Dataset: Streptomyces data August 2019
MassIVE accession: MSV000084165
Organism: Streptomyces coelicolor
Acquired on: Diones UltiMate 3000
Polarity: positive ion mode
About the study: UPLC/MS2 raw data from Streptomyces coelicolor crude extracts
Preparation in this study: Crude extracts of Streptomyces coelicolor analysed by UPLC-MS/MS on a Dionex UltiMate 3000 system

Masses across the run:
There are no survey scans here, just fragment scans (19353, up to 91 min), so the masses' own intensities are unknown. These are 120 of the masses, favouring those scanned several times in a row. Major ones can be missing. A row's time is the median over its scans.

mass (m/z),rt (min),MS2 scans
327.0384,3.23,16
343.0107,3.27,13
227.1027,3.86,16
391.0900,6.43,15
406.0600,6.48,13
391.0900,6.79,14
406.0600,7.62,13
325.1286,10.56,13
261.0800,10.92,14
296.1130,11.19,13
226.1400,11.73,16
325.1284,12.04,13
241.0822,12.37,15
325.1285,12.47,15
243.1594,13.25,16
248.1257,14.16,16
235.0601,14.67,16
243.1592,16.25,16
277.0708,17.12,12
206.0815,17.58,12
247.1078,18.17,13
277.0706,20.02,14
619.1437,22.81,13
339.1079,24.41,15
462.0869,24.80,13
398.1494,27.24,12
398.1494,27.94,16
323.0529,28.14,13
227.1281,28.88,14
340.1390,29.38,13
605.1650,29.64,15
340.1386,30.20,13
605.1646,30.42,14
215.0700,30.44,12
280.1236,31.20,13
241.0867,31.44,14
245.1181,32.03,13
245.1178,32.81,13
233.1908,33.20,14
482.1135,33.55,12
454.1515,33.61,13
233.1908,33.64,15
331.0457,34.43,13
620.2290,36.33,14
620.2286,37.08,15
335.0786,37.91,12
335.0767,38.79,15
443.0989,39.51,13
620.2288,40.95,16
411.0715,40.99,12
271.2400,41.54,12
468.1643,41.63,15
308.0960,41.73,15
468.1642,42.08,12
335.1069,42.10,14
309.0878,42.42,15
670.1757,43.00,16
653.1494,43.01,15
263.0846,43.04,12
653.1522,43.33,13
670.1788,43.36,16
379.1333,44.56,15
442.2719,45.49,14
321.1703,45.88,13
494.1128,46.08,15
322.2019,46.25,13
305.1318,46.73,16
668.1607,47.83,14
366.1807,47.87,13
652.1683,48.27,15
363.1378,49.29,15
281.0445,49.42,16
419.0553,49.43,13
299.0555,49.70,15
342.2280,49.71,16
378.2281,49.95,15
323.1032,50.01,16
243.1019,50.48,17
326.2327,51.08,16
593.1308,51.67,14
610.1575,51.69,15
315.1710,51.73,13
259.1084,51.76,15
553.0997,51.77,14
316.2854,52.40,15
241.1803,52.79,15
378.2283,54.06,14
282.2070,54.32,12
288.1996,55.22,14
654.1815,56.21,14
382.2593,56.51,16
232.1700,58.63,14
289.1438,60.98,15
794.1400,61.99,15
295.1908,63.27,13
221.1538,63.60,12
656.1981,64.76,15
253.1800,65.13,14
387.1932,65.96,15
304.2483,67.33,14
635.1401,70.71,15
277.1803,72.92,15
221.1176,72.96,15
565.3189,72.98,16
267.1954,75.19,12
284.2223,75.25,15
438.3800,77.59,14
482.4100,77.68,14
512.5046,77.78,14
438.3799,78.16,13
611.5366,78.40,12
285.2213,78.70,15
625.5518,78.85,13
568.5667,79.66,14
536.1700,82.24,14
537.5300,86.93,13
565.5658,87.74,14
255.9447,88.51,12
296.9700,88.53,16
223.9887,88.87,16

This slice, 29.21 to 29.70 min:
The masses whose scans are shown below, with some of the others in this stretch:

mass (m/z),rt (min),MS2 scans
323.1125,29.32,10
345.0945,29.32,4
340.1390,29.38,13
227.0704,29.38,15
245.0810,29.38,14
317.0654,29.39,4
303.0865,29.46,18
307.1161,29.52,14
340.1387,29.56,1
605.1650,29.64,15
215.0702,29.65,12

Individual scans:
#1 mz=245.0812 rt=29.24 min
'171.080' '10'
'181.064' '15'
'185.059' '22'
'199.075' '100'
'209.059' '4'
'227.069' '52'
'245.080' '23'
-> Fragments: 227.069 C14H11O3+, 209.059 C14H9O2+, 199.075 C13H11O2+, 185.059 C12H9O2+, 181.064 C13H9O+, 171.080 C12H11O+. Ion formula C14H13O4+; adduct and structure open.

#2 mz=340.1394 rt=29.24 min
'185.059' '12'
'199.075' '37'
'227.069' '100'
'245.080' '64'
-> Fragment formulas: 245.080 C14H13O4+, 227.069 C14H11O3+, 199.075 C13H11O2+, 185.059 C12H9O2+. Ion C16H22NO7+, likely [M+NH4]+ of C16H18O7; structure open.

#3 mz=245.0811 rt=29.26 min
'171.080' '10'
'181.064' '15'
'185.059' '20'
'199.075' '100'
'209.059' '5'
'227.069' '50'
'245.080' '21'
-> Assigned product ions: 227.069 C14H11O3+, 199.075 C13H11O2+, 185.059 C12H9O2+, 181.064 C13H9O+. Ion formula C14H13O4+; adduct and structure open.

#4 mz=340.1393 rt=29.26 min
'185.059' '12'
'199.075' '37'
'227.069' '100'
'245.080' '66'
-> Ion C16H22NO7+, likely [M+NH4]+ of C16H18O7; structure open.

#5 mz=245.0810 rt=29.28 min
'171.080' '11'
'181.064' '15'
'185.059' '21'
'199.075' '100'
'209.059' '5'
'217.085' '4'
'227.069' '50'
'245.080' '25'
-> Peaks explained: 227.069 C14H11O3+, 209.059 C14H9O2+, 199.075 C13H11O2+, 185.059 C12H9O2+, 181.064 C13H9O+, 171.080 C12H11O+. Ion formula C14H13O4+; adduct and structure open.

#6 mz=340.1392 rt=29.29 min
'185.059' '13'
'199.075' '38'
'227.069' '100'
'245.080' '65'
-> Assigned product ions: 245.080 C14H13O4+, 227.069 C14H11O3+, 199.075 C13H11O2+, 185.059 C12H9O2+. Ion formula C16H22NO7+; adduct and structure open.

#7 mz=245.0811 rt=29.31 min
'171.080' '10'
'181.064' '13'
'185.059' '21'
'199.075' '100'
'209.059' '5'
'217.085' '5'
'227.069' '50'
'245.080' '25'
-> Ion formula C14H13O4+; adduct and structure open.

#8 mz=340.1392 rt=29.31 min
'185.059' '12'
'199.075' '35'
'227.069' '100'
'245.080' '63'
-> Peaks explained: 245.080 C14H13O4+, 227.069 C14H11O3+, 199.075 C13H11O2+. Ion formula C16H22NO7+; adduct and structure open.

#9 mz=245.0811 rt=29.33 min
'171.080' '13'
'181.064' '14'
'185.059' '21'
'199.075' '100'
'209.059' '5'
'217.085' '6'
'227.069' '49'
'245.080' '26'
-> Peaks explained: 227.069 C14H11O3+, 199.075 C13H11O2+, 185.059 C12H9O2+. Ion formula C14H13O4+; adduct and structure open.

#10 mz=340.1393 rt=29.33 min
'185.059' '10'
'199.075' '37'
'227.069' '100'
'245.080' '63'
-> Assigned product ions: 245.080 C14H13O4+, 227.069 C14H11O3+, 199.075 C13H11O2+. Ion C16H22NO7+, likely [M+NH4]+ of C16H18O7; structure open.

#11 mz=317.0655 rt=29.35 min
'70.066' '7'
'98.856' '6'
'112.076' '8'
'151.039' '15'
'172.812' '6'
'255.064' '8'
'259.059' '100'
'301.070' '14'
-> Assigned ions: 259.059 C14H11O5+, 255.064 C15H11O4+, 151.039 C8H7O3+. Ion formula C16H13O7+; adduct and structure open.

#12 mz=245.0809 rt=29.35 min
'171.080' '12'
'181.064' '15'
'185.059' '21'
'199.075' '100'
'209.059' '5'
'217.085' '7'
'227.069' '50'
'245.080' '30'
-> Peaks explained: 227.069 C14H11O3+, 199.075 C13H11O2+. Ion formula C14H13O4+; adduct and structure open.

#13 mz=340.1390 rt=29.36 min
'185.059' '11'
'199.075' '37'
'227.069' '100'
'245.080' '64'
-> Fragments: 245.080 C14H13O4+, 227.069 C14H11O3+, 199.075 C13H11O2+. Ion C16H22NO7+, likely [M+NH4]+ of C16H18O7; structure open.

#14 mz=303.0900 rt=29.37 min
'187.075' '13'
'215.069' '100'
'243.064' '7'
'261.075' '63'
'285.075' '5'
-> Likely metal adduct ion.

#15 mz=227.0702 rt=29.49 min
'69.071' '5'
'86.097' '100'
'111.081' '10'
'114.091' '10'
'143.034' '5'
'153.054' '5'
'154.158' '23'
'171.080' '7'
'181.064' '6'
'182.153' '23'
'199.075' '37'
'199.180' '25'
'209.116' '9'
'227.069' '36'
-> Losses from the precursor: CO to 199.075. By mass alone: 86.097 C5H12N+, 69.071 C5H9+.

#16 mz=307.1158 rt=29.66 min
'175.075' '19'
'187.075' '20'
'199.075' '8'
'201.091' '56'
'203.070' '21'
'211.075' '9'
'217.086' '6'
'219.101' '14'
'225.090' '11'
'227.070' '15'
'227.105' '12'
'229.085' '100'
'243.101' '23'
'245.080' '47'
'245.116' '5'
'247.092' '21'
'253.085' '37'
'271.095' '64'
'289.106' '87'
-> Ion C16H19O6+, likely [M+H]+ of C16H18O6; structure open.
Structure candidates for C16H18O6 [M+H]+, most likely first:
  Fogacin, CC1OC(CC(=O)O)Cc2cc3c(c(O)c21)C(=O)CCC3O: 0.11
  something else: 0.89

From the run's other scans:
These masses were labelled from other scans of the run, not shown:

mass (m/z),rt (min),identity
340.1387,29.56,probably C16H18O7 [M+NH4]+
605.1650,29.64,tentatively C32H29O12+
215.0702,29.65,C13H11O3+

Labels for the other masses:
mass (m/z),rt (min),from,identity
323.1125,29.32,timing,probably [M+H]+ of the molecule that gives 340.1390 (C16H18O7)
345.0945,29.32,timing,probably [M+Na]+ of the molecule that gives 340.1390 (C16H18O7)
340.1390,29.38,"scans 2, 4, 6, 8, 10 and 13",probably C16H18O7 [M+NH4]+
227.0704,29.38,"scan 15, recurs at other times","no label (perhaps background, or a peak's tail)"
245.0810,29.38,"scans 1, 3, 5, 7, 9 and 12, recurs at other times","C14H13O4+ (perhaps background, or a peak's tail)"
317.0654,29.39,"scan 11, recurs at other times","C16H13O7+ (perhaps background, or a peak's tail)"
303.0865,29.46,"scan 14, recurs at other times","probably a metal adduct ion (perhaps background, or a peak's tail)"
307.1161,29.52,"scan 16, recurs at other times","probably C16H18O6 [M+H]+ (perhaps background, or a peak's tail)"

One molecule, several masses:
- At 29.38 min, 3 masses probably come from one molecule, C16H18O7: 340.1390 [M+NH4]+, 323.1125 [M+H]+ and 345.0945 [M+Na]+.